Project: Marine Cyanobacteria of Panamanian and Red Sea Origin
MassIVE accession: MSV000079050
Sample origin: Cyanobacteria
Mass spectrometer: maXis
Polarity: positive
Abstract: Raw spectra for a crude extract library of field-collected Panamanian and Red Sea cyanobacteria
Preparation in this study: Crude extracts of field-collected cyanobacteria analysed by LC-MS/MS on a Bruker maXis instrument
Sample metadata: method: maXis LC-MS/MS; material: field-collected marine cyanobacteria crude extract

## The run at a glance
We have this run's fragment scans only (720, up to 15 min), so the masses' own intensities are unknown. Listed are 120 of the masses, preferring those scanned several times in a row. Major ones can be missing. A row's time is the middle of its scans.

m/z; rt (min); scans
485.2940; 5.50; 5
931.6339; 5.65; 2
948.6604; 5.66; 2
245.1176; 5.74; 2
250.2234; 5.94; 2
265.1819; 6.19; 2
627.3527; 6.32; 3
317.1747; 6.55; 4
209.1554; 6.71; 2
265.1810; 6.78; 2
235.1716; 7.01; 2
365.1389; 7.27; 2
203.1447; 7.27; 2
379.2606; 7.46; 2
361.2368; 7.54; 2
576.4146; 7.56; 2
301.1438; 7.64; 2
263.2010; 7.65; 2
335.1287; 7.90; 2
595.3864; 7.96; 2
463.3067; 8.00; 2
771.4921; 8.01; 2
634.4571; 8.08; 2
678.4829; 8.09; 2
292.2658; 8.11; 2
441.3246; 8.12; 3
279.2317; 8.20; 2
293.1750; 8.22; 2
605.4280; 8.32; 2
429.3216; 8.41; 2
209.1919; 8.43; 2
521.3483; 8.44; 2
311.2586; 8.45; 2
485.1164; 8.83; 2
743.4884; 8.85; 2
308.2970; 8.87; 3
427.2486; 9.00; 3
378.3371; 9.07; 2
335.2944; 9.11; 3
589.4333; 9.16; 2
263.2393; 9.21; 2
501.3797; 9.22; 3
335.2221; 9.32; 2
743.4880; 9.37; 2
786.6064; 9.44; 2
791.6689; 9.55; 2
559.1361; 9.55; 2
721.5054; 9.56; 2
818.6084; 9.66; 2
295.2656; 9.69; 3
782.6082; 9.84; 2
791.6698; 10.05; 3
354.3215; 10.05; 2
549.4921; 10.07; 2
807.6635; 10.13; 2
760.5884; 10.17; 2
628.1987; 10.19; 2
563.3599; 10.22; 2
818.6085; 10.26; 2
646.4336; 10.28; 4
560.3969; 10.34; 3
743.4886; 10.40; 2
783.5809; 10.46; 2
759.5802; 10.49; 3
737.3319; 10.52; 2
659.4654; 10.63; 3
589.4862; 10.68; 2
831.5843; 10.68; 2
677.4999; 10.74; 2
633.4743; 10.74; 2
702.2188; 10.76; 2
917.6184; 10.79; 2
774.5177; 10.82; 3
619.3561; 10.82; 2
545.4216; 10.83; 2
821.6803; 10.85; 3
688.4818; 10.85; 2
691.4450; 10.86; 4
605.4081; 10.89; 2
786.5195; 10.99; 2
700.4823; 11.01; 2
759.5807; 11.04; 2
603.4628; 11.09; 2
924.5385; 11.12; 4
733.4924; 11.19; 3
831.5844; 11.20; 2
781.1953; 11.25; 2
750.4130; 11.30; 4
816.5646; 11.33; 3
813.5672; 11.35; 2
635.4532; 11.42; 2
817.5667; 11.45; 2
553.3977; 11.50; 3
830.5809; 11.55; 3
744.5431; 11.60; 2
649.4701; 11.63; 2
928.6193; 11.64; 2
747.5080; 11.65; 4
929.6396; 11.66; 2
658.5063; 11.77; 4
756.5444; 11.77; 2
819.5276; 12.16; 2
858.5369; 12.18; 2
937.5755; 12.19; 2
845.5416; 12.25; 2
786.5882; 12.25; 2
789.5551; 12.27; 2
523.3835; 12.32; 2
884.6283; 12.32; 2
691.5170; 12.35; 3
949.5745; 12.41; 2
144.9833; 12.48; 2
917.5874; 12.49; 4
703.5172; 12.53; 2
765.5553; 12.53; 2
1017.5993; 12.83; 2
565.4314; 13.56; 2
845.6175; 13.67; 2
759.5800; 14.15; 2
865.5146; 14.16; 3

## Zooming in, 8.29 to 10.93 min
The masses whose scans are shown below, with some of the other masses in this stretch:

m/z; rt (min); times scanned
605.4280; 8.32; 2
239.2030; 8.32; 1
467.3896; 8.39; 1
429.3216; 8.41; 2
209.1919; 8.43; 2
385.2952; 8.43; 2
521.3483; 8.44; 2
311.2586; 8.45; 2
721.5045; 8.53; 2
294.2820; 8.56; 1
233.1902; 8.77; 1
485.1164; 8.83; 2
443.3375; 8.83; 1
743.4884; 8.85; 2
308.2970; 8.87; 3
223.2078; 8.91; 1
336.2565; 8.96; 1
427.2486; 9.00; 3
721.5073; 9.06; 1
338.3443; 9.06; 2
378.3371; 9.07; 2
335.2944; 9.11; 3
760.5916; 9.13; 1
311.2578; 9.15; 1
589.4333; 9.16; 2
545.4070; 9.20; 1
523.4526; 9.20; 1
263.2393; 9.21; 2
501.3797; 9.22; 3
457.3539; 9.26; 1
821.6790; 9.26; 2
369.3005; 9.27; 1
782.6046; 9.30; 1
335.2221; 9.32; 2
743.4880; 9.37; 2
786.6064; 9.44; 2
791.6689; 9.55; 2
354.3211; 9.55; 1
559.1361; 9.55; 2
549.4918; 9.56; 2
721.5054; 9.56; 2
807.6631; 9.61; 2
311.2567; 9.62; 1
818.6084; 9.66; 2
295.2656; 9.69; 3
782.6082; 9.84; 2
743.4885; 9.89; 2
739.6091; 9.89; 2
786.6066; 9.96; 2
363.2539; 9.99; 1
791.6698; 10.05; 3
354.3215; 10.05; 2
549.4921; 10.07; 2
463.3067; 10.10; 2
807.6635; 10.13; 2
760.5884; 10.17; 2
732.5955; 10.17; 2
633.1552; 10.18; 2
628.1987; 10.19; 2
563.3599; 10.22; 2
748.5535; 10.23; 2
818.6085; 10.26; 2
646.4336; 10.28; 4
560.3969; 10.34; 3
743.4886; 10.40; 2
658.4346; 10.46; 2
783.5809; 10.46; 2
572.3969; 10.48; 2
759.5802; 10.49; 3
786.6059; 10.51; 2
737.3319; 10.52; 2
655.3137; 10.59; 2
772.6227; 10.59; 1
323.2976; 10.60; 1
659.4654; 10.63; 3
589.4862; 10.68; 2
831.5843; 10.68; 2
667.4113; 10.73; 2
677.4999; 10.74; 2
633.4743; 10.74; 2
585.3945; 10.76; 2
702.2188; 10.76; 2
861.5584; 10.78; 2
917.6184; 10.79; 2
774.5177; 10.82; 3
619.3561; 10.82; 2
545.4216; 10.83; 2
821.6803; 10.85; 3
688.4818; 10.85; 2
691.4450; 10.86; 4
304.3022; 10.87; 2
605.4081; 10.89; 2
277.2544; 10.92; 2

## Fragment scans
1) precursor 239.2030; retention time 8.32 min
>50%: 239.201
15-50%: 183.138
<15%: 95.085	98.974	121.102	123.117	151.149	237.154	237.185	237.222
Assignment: Tentative composition C15H27O2+. A better scan would help confirm this.

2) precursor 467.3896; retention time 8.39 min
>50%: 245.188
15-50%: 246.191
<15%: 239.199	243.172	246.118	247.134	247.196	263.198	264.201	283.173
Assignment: Tentative composition C30H52NaO2+. A better scan would help confirm this.

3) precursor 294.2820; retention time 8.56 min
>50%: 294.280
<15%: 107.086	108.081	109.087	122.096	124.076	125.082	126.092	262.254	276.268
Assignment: Tentative composition C19H36NO+.
Annotated peaks: 107.086 = C8H11+ | 108.081 = C7H10N+ | 122.096 = C8H12N+ | 124.076 = C7H10NO+ | 126.092 = C7H12NO+ | 262.254 = C18H32N+ (CH4O lost) | 276.268 = C19H34N+ (H2O lost) | 294.280 = C19H36NO+ precursor

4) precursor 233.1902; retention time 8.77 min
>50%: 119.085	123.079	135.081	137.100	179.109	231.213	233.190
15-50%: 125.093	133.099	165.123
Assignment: Tentative composition C16H25O+. Much of the strong signal is not assigned to this ion.

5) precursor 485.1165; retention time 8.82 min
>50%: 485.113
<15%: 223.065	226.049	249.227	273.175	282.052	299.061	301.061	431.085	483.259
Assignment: Tentative composition C23H21F3N2NaO3S+. This ion alone may not settle the call.

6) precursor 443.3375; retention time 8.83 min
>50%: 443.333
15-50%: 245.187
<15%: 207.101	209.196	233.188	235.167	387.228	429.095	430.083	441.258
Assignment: Tentative composition C23H48NaO6+. This ion alone may not settle the call.

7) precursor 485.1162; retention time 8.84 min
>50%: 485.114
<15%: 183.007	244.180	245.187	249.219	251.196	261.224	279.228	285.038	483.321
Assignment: Tentative composition C23H21F3N2NaO3S+. This ion alone may not settle the call.

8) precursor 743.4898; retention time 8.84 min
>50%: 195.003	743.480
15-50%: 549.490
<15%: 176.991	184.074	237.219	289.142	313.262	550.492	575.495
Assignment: Ion C38H73NaO10P+, likely [M+Na]+ of C38H73O10P; structure open.
Annotated peaks: 176.991 = C3H7NaO5P+ | 743.480 = C38H73NaO10P+ precursor

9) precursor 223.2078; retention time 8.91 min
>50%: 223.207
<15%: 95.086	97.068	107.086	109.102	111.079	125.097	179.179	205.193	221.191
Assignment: Composition C15H27O+; not identified further.

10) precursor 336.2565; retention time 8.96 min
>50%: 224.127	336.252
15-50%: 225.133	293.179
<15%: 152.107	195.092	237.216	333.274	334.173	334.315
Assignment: Tentative composition C20H34NO3+.

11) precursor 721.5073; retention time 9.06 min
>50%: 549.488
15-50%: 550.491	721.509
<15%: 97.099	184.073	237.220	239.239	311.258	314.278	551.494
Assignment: Ion C38H74O10P+, likely [M+H]+ of C38H73O10P; structure open. Class: Glycerophospholipids.
Annotated peaks: 97.099 = C7H13+ | 237.220 = C16H29O+ | 239.239 = C16H31O+ | 311.258 = C19H35O3+ | 549.488 = C35H65O4+ | 721.509 = C38H74O10P+ precursor

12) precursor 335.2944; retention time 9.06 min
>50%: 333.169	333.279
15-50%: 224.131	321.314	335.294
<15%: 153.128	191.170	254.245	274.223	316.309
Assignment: Tentative composition C22H39O2+. This ion alone may not settle the call.

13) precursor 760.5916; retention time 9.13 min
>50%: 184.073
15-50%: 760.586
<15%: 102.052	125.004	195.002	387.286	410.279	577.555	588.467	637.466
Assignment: Ion C42H83NO8P+, likely [M+H]+ of C42H82NO8P; structure open. Class: Glycerophospholipids.
Annotated peaks: 184.073 = C5H15NO4P+ | 387.286 = C25H39O3+ | 577.555 = C38H73O3+ | 760.586 = C42H83NO8P+ precursor

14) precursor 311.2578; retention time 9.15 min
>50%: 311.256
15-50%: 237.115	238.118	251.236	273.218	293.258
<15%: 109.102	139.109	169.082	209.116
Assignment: Tentative composition C19H35O3+.

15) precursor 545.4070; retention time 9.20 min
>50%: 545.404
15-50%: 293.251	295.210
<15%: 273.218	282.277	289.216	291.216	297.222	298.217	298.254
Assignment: Tentative composition C28H58NaO8+. This ion alone may not settle the call.
Annotated peaks: 291.216 = C15H31O5+ | 293.251 = C19H33O2+ | 295.210 = C14H31O6+ | 545.404 = C28H58NaO8+ precursor

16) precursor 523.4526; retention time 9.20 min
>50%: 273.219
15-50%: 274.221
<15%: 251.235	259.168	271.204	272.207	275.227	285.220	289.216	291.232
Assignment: Tentative composition C34H60NaO2+.

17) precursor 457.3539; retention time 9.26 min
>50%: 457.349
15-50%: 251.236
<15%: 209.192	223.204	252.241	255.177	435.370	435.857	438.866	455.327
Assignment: Tentative composition C24H50NaO6+. This ion alone may not settle the call.

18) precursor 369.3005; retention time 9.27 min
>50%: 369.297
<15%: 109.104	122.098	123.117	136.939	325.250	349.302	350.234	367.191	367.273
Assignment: Tentative composition C22H41O4+. This ion alone may not settle the call.

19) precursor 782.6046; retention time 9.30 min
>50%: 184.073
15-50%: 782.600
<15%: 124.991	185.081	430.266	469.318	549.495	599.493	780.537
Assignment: Tentative composition C45H85NO7P+.
Annotated peaks: 184.073 = C5H15NO4P+ | 185.081 = C9H13O4+ | 549.495 = C32H70O4P+ | 782.600 = C45H85NO7P+ precursor

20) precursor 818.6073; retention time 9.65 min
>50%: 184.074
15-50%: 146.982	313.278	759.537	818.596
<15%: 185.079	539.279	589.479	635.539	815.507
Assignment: Likely the lipid PC O-40:7 (C48H84NO7P, [M+H]+).
Annotated peaks: 759.537 = C45H76O7P+ (C3H9N lost)

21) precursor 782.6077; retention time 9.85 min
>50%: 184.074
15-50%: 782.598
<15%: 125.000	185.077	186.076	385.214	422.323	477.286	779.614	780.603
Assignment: Tentative composition C45H85NO7P+.
Annotated peaks: 125.000 = C2H6O4P+ | 186.076 = C8H12NO4+ | 782.598 = C45H85NO7P+ precursor

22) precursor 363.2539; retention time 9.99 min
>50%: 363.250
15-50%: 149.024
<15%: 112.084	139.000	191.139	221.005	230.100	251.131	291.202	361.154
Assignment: Tentative composition C22H35O4+.

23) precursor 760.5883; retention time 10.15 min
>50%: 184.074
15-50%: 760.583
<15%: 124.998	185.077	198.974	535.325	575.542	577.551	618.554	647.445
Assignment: Likely the lipid PC 34:1 (C42H82NO8P, [M+H]+).

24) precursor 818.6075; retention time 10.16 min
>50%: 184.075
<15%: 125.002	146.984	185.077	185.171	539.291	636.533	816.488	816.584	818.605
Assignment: Ion C48H85NO7P+, likely [M+H]+ of C48H84NO7P; structure open. Class: Glycerophospholipids.
Annotated peaks: 146.984 = C4H4O4P+ | 818.605 = C48H85NO7P+ precursor

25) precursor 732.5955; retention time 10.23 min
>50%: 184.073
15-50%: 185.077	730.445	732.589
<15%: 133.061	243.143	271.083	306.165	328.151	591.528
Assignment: Likely the lipid PC O-33:1 (C41H82NO7P, [M+H]+).
Annotated peaks: 184.073 = C5H15NO4P+ | 732.589 = C41H83NO7P+ precursor

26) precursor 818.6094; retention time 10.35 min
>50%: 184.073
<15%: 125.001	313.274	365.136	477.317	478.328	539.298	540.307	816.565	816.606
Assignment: Likely the lipid PC O-40:7 (C48H84NO7P, [M+H]+).
Annotated peaks: 125.001 = C2H6O4P+ | 184.073 = C5H15NO4P+ | 313.274 = C19H37O3+ | 478.328 = C24H49NO6P+ | 540.307 = C28H47NO7P+

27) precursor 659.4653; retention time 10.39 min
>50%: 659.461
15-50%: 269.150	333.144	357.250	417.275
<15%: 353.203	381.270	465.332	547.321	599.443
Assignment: Ion C36H64N2NaO7+, likely [M+Na]+ of C36H64N2O7; structure open. A better scan would help confirm this.

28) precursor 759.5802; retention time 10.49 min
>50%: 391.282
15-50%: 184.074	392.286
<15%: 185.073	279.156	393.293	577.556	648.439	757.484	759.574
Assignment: Tentative composition C44H80NaO8+.
Annotated peaks: 393.293 = C22H42NaO4+ | 759.574 = C44H80NaO8+ precursor

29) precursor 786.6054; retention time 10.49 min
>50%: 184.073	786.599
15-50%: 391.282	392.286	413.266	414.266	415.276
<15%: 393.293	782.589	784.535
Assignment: Tentative composition C44H85NO8P+. Class: Glycerophospholipids.
Annotated peaks: 184.073 = C5H15NO4P+ | 391.282 = C24H39O4+ | 786.599 = C44H85NO8P+ precursor

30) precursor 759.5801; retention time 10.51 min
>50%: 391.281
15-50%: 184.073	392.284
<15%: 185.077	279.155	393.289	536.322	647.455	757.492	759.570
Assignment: Tentative composition C44H80NaO8+.

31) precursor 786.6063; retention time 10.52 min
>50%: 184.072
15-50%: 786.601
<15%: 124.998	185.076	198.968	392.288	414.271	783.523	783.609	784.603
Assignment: Tentative composition C44H85NO8P+. Class: Glycerophospholipids.
Annotated peaks: 124.998 = C2H6O4P+ | 184.072 = C5H15NO4P+ | 392.288 = C20H43NO4P+ | 786.601 = C44H85NO8P+ precursor

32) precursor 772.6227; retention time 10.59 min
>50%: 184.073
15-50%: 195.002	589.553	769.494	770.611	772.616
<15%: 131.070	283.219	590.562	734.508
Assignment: A weak lead: PC O-36:2, C44H86NO7P, [M+H]+.
Annotated peaks: 131.070 = C6H11O3+ | 184.073 = C5H15NO4P+ | 772.616 = C44H87NO7P+ precursor

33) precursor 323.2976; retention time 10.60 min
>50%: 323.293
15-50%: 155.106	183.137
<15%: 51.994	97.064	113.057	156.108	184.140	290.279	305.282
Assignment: Ion C21H39O2+, likely [M+H]+ of C21H38O2; structure open.
Annotated peaks: 97.064 = C6H9O+ | 155.106 = C9H15O2+ | 183.137 = C11H19O2+ | 305.282 = C21H37O+ (H2O lost) | 323.293 = C21H39O2+ precursor

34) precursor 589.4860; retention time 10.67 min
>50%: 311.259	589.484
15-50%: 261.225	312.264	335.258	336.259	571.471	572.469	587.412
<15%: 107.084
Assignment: Ion C37H65O5+, likely [M+H]+ of C37H64O5; structure open. Class: Glycerolipids.
Annotated peaks: 311.259 = C19H35O3+ | 335.258 = C21H35O3+ | 571.471 = C37H63O4+ (H2O lost) | 589.484 = C37H65O5+ precursor

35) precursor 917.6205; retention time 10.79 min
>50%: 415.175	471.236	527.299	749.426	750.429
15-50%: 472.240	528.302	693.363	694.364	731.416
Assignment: Tentatively CC(C)(C)c1cc(CCC(=O)OCC(CO)(COC(=O)CCc2cc(C(C)(C)C)c(O)c(C(C)(C)C)c2)COC(=O)CCc2cc(C(C)(C)C)c(O)c(C(C)(C)C)c2)cc(C(C)(C)C)c1O or a related isomer (C56H84O10, [M+H]+).
Chance of each structure for C56H84O10 [M+H]+: CC(C)(C)c1cc(CCC(=O)OCC(CO)(COC(=O)CCc2cc(C(C)(C)C)c(O)c(C(C)(C)C)c2)COC(=O)CCc2cc(C(C)(C)C)c(O)c(C(C)(C)C)c2)cc(C(C)(C)C)c1O, p=38% | not listed, p=62%
Annotated peaks: 415.175 = C23H27O7+ | 527.299 = C31H43O7+ | 693.363 = C40H53O10+ | 731.416 = C44H59O9+ | 749.426 = C44H61O10+

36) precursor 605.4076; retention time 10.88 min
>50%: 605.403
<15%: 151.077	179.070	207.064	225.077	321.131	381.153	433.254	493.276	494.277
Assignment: Tentative composition C33H58NaO8+. A better scan would help confirm this.
Annotated peaks: 151.077 = C9H11O2+ | 225.077 = C11H13O5+ | 381.153 = C17H26NaO8+ | 433.254 = C23H38NaO6+ | 493.276 = C25H42NaO8+ | 605.403 = C33H58NaO8+ precursor

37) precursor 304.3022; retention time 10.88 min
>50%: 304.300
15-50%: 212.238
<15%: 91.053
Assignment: Composition C21H38N+; not identified further. Class: Benzene and substituted derivatives. A better scan would help confirm this.
Annotated peaks: 91.053 = C7H7+ | 212.238 = C14H30N+ (C7H8 lost) | 304.300 = C21H38N+ precursor

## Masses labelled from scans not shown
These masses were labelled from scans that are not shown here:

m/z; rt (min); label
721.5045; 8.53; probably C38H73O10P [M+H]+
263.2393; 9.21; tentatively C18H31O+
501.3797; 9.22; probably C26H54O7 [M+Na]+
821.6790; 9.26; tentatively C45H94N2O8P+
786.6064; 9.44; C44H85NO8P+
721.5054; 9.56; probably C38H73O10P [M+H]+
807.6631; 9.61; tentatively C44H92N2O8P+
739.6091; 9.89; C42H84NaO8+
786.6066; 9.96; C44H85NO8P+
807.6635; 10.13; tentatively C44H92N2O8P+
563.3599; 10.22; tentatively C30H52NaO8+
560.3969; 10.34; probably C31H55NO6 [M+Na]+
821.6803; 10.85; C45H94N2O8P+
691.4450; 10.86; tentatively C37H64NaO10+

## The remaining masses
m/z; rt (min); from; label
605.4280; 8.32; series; probably a PEG-type polymer or detergent, one of a series with steps of C2H4O
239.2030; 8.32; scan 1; tentatively C15H27O2+
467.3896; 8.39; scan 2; tentatively C30H52NaO2+
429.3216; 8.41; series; probably a PEG-type polymer or detergent, one of a series with steps of C2H4O
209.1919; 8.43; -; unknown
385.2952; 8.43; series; probably a PEG-type polymer or detergent, one of a series with steps of C2H4O
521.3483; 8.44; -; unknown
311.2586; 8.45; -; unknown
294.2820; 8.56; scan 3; tentatively C19H36NO+
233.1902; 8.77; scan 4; tentatively C16H25O+ (the spectrum may be mixed)
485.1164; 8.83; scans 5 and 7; tentatively C23H21F3N2NaO3S+
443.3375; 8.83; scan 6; tentatively C23H48NaO6+
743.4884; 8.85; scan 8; probably C38H73O10P [M+Na]+
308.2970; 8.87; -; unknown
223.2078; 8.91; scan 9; probably C15H27O+
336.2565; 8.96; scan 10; tentatively C20H34NO3+
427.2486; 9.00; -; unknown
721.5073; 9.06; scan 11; probably C38H73O10P [M+H]+
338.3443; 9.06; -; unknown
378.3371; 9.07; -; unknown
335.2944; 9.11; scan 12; tentatively C22H39O2+
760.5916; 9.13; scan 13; probably C42H82NO8P [M+H]+
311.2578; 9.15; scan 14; tentatively C19H35O3+
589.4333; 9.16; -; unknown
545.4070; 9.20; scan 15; tentatively C28H58NaO8+
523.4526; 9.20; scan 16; tentatively C34H60NaO2+
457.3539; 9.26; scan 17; tentatively C24H50NaO6+
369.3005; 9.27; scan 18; tentatively C22H41O4+
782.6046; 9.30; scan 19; tentatively C45H85NO7P+
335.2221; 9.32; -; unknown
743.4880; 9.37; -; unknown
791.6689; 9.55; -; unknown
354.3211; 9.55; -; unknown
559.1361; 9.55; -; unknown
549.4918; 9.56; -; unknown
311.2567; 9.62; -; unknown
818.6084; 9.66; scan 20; likely PC O-40:7, C48H84NO7P [M+H]+
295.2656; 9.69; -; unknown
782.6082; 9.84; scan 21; tentatively C45H85NO7P+
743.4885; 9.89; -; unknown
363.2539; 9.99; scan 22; tentatively C22H35O4+
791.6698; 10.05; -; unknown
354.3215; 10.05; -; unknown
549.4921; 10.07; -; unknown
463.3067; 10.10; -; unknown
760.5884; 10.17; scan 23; likely PC 34:1, C42H82NO8P [M+H]+
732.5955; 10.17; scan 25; likely PC O-33:1, C41H82NO7P [M+H]+
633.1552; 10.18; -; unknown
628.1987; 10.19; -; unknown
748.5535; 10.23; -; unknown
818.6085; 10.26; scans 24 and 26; likely PC O-40:7, C48H84NO7P [M+H]+
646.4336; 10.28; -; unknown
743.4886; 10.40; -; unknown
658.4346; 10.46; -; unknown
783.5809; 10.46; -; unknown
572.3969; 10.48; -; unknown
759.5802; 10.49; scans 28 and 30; tentatively C44H80NaO8+
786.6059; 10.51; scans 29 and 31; tentatively C44H85NO8P+
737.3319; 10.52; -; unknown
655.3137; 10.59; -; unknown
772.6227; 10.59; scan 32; tentatively PC O-36:2, C44H86NO7P [M+H]+
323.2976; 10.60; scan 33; probably C21H38O2 [M+H]+
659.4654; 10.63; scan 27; probably C36H64N2O7 [M+Na]+
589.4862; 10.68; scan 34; probably C37H64O5 [M+H]+
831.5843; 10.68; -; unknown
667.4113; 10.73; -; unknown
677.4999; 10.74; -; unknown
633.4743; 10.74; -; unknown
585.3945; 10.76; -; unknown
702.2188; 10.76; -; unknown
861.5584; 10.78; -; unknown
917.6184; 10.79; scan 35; tentatively CC(C)(C)c1cc(CCC(=O)OCC(CO)(COC(=O)CCc2cc(C(C)(C)C)c(O)c(C(C)(C)C)c2)COC(=O)CCc2cc(C(C)(C)C)c(O)c(C(C)(C)C)c2)cc(C(C)(C)C)c1O or an isomer, C56H84O10 [M+H]+, usually a lab contaminant
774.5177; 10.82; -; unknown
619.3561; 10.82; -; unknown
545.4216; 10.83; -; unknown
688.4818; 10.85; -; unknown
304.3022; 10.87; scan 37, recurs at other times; probably C21H38N+ (perhaps background, or a peak's tail)
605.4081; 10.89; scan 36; tentatively C33H58NaO8+
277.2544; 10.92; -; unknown